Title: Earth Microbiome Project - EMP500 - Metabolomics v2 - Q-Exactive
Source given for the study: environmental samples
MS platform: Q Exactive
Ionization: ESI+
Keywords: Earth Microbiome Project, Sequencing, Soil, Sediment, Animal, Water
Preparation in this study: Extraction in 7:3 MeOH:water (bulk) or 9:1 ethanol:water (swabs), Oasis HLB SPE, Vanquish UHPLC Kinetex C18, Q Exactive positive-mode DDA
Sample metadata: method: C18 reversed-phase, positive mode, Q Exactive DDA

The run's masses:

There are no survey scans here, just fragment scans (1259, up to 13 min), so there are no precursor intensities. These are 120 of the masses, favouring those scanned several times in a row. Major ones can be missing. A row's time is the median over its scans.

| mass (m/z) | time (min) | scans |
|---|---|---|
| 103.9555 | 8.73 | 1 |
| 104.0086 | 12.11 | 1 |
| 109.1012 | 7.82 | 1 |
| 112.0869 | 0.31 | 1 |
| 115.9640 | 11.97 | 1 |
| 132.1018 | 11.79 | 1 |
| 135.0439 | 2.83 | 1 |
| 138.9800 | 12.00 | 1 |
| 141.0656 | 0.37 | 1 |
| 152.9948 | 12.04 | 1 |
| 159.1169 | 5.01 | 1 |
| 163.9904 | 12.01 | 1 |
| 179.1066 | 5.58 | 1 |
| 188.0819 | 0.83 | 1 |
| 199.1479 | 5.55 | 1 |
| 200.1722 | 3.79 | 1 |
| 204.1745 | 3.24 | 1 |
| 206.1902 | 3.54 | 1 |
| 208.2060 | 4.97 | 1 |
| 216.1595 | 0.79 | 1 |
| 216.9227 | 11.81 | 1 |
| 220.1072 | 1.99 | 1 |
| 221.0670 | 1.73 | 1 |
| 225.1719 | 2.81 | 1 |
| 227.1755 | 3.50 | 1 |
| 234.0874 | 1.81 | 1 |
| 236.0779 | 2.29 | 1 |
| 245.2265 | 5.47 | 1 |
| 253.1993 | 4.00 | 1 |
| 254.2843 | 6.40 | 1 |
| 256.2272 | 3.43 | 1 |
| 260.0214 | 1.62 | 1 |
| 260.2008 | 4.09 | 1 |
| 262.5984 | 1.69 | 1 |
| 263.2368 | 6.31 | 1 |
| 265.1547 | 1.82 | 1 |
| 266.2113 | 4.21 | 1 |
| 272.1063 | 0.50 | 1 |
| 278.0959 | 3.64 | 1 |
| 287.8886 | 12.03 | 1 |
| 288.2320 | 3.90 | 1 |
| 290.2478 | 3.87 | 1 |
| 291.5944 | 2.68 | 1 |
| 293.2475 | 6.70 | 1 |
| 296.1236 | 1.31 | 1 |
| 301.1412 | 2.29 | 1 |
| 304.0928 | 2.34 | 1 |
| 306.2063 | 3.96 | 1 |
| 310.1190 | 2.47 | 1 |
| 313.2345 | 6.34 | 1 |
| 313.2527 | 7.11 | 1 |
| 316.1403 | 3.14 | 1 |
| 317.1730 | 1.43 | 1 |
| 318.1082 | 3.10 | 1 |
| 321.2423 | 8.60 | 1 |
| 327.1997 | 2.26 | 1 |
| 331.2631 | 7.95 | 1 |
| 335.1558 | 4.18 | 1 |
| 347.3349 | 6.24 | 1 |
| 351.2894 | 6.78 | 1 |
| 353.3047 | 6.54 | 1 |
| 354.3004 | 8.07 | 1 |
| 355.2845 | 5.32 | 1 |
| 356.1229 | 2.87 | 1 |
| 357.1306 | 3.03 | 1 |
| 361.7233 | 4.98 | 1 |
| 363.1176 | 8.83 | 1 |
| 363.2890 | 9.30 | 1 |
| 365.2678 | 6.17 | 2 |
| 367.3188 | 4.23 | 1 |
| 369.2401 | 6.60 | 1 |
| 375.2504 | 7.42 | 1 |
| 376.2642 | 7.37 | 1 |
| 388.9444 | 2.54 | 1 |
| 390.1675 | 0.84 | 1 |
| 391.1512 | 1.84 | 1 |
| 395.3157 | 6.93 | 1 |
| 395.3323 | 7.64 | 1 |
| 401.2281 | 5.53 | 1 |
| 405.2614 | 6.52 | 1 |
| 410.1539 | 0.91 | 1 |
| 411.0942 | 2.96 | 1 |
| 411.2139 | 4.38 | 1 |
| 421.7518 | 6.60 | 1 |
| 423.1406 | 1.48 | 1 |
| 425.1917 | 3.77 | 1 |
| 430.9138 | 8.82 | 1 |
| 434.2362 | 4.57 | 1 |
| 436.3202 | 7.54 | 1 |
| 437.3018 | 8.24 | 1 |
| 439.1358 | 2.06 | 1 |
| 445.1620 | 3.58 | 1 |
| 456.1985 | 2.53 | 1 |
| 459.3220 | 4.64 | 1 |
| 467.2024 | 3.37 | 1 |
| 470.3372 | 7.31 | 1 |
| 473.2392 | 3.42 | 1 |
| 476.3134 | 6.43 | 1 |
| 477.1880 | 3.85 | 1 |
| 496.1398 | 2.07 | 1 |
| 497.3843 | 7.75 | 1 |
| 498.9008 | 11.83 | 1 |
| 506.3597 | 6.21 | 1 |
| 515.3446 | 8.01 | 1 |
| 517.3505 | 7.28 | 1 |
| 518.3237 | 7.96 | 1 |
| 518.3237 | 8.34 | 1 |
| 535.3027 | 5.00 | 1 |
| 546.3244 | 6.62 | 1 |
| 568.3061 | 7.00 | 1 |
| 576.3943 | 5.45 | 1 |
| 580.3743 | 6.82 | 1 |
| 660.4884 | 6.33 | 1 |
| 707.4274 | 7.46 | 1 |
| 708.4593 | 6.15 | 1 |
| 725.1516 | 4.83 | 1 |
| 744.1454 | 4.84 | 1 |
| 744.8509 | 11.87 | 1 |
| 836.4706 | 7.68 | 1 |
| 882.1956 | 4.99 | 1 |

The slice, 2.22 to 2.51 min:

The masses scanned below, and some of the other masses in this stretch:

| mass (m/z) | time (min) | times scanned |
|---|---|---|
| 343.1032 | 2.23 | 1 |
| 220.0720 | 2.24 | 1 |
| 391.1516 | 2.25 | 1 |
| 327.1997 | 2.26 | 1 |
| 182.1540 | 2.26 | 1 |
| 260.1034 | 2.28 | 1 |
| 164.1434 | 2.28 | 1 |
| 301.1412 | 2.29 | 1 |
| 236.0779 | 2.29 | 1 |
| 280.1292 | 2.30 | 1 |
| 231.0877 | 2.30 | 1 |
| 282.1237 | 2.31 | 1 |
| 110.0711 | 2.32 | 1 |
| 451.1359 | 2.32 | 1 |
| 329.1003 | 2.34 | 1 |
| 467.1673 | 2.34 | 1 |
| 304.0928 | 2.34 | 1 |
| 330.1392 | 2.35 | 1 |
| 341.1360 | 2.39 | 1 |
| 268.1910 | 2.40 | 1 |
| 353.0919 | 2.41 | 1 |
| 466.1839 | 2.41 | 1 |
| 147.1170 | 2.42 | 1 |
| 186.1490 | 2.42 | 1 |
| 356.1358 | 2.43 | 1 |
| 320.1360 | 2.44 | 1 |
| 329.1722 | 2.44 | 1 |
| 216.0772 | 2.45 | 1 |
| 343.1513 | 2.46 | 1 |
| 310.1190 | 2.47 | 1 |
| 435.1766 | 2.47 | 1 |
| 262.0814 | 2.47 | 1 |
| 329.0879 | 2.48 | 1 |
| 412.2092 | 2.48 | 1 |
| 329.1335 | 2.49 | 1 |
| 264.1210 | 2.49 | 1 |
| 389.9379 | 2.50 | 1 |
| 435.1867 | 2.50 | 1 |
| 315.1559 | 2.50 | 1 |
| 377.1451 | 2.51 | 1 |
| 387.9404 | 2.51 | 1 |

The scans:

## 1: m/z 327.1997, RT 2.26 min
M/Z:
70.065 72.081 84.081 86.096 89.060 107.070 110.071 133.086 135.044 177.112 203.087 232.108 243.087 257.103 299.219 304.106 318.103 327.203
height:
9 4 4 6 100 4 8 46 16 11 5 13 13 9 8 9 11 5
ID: Tentative composition C18H31O3S+. The call may need more than this one scan.
Assigned peaks:
- 135.044 C8H7O2+

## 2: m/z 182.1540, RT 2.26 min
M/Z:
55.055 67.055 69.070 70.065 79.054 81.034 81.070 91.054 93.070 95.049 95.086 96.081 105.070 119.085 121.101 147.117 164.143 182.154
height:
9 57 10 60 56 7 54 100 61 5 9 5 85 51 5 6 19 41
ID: Ion formula C11H20NO+; adduct and structure open.
Assigned peaks:
- 55.055 C4H7+
- 67.055 C5H7+
- 69.070 C5H9+
- 70.065 C4H8N+
- 79.054 C6H7+
- 81.034 C5H5O+
- 81.070 C6H9+
- 91.054 C7H7+
- 93.070 C7H9+ loss of C4H11NO
- 95.049 C6H7O+ loss of C5H13N
- 95.086 C7H11+ loss of C4H9NO
- 96.081 C6H10N+ loss of C5H10O
- 105.070 C8H9+
- 119.085 C9H11+
- 121.101 C9H13+ loss of C2H7NO
- 147.117 C11H15+ loss of H2O + NH3
- 164.143 C11H18N+ loss of H2O
- 182.154 C11H20NO+ precursor

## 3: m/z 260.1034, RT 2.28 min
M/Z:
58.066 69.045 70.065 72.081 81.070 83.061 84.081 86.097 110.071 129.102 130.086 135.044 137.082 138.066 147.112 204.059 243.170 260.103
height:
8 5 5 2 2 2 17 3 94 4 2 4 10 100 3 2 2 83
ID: Tentative composition C13H14N3O3+.
Assigned peaks:
- 58.066 C3H8N+
- 69.045 C3H5N2+
- 70.065 C4H8N+
- 84.081 C5H10N+
- 110.071 C5H8N3+
- 138.066 C6H8N3O+
- 260.103 C13H14N3O3+ precursor

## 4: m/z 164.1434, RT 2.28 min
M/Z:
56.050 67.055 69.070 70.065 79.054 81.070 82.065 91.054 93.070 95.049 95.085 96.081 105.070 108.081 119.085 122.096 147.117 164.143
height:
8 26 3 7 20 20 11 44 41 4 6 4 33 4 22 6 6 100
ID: Ion formula C11H18N+; adduct and structure open.
Assigned peaks:
- 56.050 C3H6N+
- 67.055 C5H7+ loss of C6H11N
- 69.070 C5H9+ loss of C6H9N
- 70.065 C4H8N+ loss of C7H10
- 79.054 C6H7+ loss of C5H11N
- 81.070 C6H9+ loss of C5H9N
- 82.065 C5H8N+ loss of C6H10
- 91.054 C7H7+ loss of C4H11N
- 93.070 C7H9+ loss of C4H9N
- 95.085 C7H11+ loss of C4H7N
- 96.081 C6H10N+ loss of C5H8
- 105.070 C8H9+ loss of C3H9N
- 108.081 C7H10N+ loss of C4H8
- 119.085 C9H11+ loss of C2H7N
- 122.096 C8H12N+ loss of C3H6
- 147.117 C11H15+ loss of NH3
- 164.143 C11H18N+ precursor

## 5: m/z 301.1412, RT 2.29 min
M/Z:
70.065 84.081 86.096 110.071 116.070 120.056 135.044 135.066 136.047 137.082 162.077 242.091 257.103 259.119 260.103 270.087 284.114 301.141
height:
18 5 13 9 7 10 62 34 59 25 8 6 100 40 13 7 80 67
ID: Tentative composition C14H17N6O2+.
Assigned peaks:
- 70.065 C4H8N+
- 84.081 C5H10N+
- 86.096 C5H12N+
- 110.071 C5H8N3+
- 116.070 C5H10NO2+
- 120.056 C6H6N3+
- 135.044 C8H7O2+
- 135.066 C6H7N4+
- 137.082 C6H9N4+
- 162.077 C7H8N5+
- 242.091 C13H12N3O2+ loss of CH5N3
- 257.103 C13H13N4O2+ loss of CH4N2
- 259.119 C13H15N4O2+ loss of CH2N2
- 284.114 C14H14N5O2+ loss of NH3
- 301.141 C14H17N6O2+ precursor

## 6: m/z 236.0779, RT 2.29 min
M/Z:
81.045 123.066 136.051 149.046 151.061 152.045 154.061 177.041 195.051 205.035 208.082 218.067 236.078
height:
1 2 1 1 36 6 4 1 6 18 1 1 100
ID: Ion C9H10N5O3+, likely [M+H]+ of C9H9N5O3; structure open.
Assigned peaks:
- 123.066 C5H7N4+
- 151.061 C6H7N4O+ loss of C3H3NO2
- 152.045 C6H6N3O2+ loss of C3H4N2O
- 154.061 C6H8N3O2+ loss of C3H2N2O
- 195.051 C7H7N4O3+ loss of C2H3N
- 205.035 C8H5N4O3+ loss of CH5N
- 236.078 C9H10N5O3+ precursor

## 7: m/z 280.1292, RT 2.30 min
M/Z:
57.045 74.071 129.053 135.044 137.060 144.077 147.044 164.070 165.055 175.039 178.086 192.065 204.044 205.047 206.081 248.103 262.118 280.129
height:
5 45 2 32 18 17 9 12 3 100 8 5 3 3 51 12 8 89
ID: Ion C13H18N3O4+, likely [M+H]+ of C13H17N3O4; structure open.
Assigned peaks:
- 57.045 C2H5N2+
- 135.044 C8H7O2+
- 137.060 C8H9O2+
- 144.077 C5H10N3O2+
- 147.044 C9H7O2+
- 164.070 C9H10NO2+
- 175.039 C10H7O3+
- 178.086 C10H12NO2+
- 192.065 C10H10NO3+ loss of C3H8N2O
- 206.081 C11H12NO3+ loss of C2H6N2O
- 248.103 C12H14N3O3+ loss of CH4O
- 262.118 C13H16N3O3+ loss of H2O
- 280.129 C13H18N3O4+ precursor

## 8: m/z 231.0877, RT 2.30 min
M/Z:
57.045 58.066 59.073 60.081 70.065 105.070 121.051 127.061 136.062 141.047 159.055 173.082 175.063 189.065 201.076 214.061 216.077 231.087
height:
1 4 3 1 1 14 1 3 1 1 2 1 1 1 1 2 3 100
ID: Ion C11H11N4O2+, likely [M+H]+ of C11H10N4O2; structure open.
Assigned peaks:
- 57.045 C2H5N2+
- 105.070 C8H9+
- 121.051 C5H5N4+
- 127.061 C4H7N4O+
- 159.055 C9H7N2O+ loss of C2H4N2O
- 173.082 C9H9N4+ loss of C2H2O2
- 189.065 C10H9N2O2+ loss of CH2N2
- 214.061 C11H8N3O2+ loss of NH3
- 231.087 C11H11N4O2+ precursor

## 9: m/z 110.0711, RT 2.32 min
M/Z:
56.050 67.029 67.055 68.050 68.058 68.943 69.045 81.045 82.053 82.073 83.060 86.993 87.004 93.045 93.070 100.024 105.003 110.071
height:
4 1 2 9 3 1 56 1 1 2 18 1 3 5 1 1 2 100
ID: Ion formula C5H8N3+; adduct and structure open.
Assigned peaks:
- 56.050 C3H6N+ loss of C2H2N2
- 68.050 C4H6N+ loss of CH2N2
- 69.045 C3H5N2+ loss of C2H3N
- 83.060 C4H7N2+ loss of HCN
- 93.045 C5H5N2+ loss of NH3
- 110.071 C5H8N3+ precursor

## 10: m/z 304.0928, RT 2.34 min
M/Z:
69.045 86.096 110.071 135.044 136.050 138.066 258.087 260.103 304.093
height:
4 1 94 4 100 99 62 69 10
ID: Ion C14H14N3O5+, likely [M+H]+ of C14H13N3O5; structure open. Class: Carboxylic acids and derivatives.
Assigned peaks:
- 69.045 C3H5N2+
- 110.071 C5H8N3+
- 136.050 C6H6N3O+
- 138.066 C6H8N3O+
- 258.087 C13H12N3O3+ loss of CH2O2
- 260.103 C13H14N3O3+ loss of CO2
- 304.093 C14H14N3O5+ precursor

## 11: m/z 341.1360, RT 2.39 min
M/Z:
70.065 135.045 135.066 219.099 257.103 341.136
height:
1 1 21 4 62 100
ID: Ion C16H17N6O3+, likely [M+H]+ of C16H16N6O3; structure open.
Assigned peaks:
- 135.066 C6H7N4+
- 219.099 C9H11N6O+
- 257.103 C13H13N4O2+ loss of C3H4N2O
- 341.136 C16H17N6O3+ precursor
Chance of each structure for C16H16N6O3 [M+H]+:
- clathridimine, CN1C(=N)NC(=Nc2nc(Cc3ccc4c(c3)OCO4)cn2C)C1=O: 14%
- Cc1noc(CNc2ncc(Cc3ccc4c(c3)OCO4)c(N)n2)n1 (in silico): 5%
- none of these: 81%

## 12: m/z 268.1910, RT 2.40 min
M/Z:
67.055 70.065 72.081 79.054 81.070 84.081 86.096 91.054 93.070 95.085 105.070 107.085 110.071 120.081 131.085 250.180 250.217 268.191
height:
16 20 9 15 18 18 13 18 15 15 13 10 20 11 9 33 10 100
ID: Ion formula C15H26NO3+; adduct and structure open.
Assigned peaks:
- 67.055 C5H7+
- 70.065 C4H8N+
- 72.081 C4H10N+
- 79.054 C6H7+
- 81.070 C6H9+
- 84.081 C5H10N+
- 86.096 C5H12N+
- 91.054 C7H7+
- 93.070 C7H9+
- 95.085 C7H11+
- 105.070 C8H9+
- 107.085 C8H11+
- 120.081 C8H10N+
- 131.085 C10H11+
- 250.180 C15H24NO2+ loss of H2O
- 268.191 C15H26NO3+ precursor

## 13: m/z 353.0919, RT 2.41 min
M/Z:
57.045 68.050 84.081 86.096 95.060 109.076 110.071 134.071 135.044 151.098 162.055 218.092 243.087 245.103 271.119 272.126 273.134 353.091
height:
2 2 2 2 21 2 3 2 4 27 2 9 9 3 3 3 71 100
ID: Precursor loses SO3 to 273.134. Fragments with one fitting formula: 151.098 C7H11N4+, 95.060 C5H7N2+. Formula candidates: C14H17N4O5S+, score 0.18.

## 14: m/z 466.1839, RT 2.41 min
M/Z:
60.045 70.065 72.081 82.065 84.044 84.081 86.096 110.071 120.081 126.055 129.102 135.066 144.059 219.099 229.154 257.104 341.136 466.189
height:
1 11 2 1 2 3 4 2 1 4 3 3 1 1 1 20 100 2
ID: Fragments with one fitting formula: 70.065 C4H8N+.

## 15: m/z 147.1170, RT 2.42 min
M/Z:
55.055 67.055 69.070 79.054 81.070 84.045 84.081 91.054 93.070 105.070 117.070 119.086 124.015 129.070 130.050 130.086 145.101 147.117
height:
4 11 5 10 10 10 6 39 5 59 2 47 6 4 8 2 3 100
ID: Precursor loses C2H4 to 119.086, C3H6 to 105.070, C4H8 to 91.054, C5H8 to 79.054. Fragments with one fitting formula: 119.086 C9H11+, 105.070 C8H9+, 93.070 C7H9+, 91.054 C7H7+, 81.070 C6H9+, 79.054 C6H7+, 69.070 C5H9+, 67.055 C5H7+. Often a marker: 91.054 (benzyl or tropylium); isomers are possible.

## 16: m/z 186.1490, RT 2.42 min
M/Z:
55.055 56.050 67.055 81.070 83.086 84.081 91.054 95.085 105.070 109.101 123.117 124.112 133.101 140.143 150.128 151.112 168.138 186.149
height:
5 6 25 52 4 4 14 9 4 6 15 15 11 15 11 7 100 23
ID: Ion C10H20NO2+, likely [M+H]+ of C10H19NO2; structure open.
Assigned peaks:
- 55.055 C4H7+
- 56.050 C3H6N+
- 67.055 C5H7+
- 81.070 C6H9+
- 83.086 C6H11+
- 91.054 C7H7+
- 95.085 C7H11+ loss of C3H9NO2
- 105.070 C8H9+
- 109.101 C8H13+ loss of C2H7NO2
- 123.117 C9H15+ loss of CH5NO2
- 124.112 C8H14N+ loss of C2H6O2
- 133.101 C10H13+ loss of 2 H2O + NH3
- 140.143 C9H18N+ loss of CH2O2
- 150.128 C10H16N+ loss of 2 H2O
- 151.112 C10H15O+ loss of H2O + NH3
- 168.138 C10H18NO+ loss of H2O
- 186.149 C10H20NO2+ precursor

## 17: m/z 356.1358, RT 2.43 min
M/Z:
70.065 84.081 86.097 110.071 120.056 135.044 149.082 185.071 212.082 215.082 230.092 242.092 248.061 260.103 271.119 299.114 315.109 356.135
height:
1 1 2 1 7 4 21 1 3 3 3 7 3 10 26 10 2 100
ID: Fragments with one fitting formula: 149.082 C7H9N4+, 120.056 C6H6N3+, 110.071 C5H8N3+, 86.097 C5H12N+, 70.065 C4H8N+. Formula candidates: C17H18N5O4+, score 0.12.

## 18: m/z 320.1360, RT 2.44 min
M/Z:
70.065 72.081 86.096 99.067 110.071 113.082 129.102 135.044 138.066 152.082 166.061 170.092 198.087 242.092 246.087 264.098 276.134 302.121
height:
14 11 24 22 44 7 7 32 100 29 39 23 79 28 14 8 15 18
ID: Fragments with one fitting formula: 170.092 C7H12N3O2+, 152.082 C7H10N3O+, 138.066 C6H8N3O+, 129.102 C6H13N2O+, 113.082 C4H9N4+, 110.071 C5H8N3+, 99.067 C3H7N4+, 86.096 C5H12N+, 72.081 C4H10N+, 70.065 C4H8N+. Often a marker: 110.071 (histidine immonium), 86.096 (leucine or isoleucine immonium); isomers are possible. Formula candidates: C14H18N5O4+, score 0.12.

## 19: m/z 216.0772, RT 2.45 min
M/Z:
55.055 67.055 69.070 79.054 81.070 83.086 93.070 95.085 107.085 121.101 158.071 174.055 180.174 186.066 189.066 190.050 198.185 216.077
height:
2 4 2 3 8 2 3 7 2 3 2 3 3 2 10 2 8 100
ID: Precursor loses HCN to 189.066, CH2O to 186.066. Fragments with one fitting formula: 158.071 C9H8N3+, 121.101 C9H13+, 107.085 C8H11+, 95.085 C7H11+, 93.070 C7H9+, 83.086 C6H11+, 81.070 C6H9+, 79.054 C6H7+, 69.070 C5H9+, 67.055 C5H7+.

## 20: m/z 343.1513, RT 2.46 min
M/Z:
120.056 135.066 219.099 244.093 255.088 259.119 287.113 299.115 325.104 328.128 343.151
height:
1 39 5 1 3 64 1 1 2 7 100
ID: Formula candidates: C16H19N6O3+, score 0.53. The first would be C16H18N6O3 as [M+H]+. Under C16H19N6O3+: fragment formulas: 259.119 C13H15N4O2+, 255.088 C13H11N4O2+, 219.099 C9H11N6O+, 135.066 C6H7N4+.

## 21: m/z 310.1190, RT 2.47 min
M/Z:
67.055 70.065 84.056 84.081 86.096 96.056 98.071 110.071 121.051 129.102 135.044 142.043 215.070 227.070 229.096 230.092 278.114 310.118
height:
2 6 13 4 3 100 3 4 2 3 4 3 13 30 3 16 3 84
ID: Formula candidates: C17H16N3O3+, score 0.53. The first would be C17H15N3O3 as [M+H]+. Under C17H16N3O3+: assigned ions: 230.092 C12H12N3O2+, 227.070 C14H11O3+, 215.070 C13H11O3+, 96.056 C4H6N3+, 84.056 C3H6N3+, 70.065 C4H8N+.

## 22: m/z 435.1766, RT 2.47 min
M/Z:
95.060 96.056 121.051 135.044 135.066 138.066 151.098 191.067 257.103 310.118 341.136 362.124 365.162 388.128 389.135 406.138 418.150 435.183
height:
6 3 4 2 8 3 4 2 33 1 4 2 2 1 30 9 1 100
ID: Precursor loses C2H6O to 389.135. Fragments with one fitting formula: 151.098 C7H11N4+, 138.066 C6H8N3O+, 135.066 C6H7N4+, 121.051 C5H5N4+, 96.056 C4H6N3+, 95.060 C5H7N2+.

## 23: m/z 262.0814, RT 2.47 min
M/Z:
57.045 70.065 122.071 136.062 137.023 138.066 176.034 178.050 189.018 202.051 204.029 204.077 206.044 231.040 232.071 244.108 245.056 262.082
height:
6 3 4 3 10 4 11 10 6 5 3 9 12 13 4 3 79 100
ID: Reads as calcium adduct ion (CaC6H19N2O5Na+).

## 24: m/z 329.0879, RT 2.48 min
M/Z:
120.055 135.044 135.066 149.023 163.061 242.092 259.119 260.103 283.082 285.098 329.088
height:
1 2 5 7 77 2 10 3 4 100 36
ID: Tentative composition C15H13N4O5+.
Assigned peaks:
- 135.066 C6H7N4+
- 149.023 C8H5O3+
- 163.061 C7H7N4O+
- 283.082 C14H11N4O3+ loss of CH2O2
- 285.098 C14H13N4O3+ loss of CO2
- 329.088 C15H13N4O5+ precursor

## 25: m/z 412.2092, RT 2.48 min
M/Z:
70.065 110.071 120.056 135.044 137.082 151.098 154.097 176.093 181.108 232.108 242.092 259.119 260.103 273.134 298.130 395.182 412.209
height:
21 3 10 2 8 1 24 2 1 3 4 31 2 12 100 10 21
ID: Tentative composition C20H26N7O3+.
Assigned peaks:
- 70.065 C4H8N+
- 120.056 C6H6N3+
- 137.082 C6H9N4+
- 154.097 C7H12N3O+
- 242.092 C13H12N3O2+
- 259.119 C13H15N4O2+
- 273.134 C14H17N4O2+
- 298.130 C15H16N5O2+
- 395.182 C20H23N6O3+ loss of NH3
- 412.209 C20H26N7O3+ precursor

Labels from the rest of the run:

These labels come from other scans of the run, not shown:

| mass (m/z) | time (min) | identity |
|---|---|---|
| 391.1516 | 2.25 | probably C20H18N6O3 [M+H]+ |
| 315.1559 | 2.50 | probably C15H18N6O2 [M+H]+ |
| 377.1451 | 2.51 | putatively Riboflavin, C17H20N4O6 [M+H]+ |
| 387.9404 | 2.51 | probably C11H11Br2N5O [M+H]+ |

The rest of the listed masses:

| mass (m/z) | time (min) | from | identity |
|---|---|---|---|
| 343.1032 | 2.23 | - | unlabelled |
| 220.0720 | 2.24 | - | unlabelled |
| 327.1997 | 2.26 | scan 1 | tentatively C18H31O3S+ |
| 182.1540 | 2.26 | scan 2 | C11H20NO+ |
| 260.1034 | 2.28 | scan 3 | tentatively C13H14N3O3+ |
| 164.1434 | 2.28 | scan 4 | C11H18N+ |
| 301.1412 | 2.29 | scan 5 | tentatively C14H17N6O2+ |
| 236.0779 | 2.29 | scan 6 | probably C9H9N5O3 [M+H]+ |
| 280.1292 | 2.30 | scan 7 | probably C13H17N3O4 [M+H]+ |
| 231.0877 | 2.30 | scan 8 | probably C11H10N4O2 [M+H]+ |
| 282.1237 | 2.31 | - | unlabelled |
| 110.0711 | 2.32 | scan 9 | C5H8N3+ |
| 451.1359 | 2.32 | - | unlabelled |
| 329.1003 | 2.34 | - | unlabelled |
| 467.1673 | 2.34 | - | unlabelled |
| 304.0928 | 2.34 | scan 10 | probably C14H13N3O5 [M+H]+ |
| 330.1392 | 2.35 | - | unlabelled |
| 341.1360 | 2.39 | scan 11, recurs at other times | probably C16H16N6O3 [M+H]+ (perhaps background, or a peak's tail) |
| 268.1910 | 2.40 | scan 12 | C15H26NO3+ |
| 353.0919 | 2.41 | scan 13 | unlabelled |
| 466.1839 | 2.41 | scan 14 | unlabelled |
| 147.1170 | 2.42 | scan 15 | unlabelled |
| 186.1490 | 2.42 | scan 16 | probably C10H19NO2 [M+H]+ |
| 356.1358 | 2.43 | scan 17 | unlabelled |
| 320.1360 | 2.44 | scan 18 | unlabelled |
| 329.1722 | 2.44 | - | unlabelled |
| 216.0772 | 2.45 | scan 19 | unlabelled |
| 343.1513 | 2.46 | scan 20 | unlabelled |
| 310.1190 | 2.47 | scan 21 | unlabelled |
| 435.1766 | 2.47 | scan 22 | unlabelled |
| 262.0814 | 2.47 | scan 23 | probably a calcium adduct ion |
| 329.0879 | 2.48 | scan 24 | tentatively C15H13N4O5+ |
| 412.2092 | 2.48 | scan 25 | tentatively C20H26N7O3+ |
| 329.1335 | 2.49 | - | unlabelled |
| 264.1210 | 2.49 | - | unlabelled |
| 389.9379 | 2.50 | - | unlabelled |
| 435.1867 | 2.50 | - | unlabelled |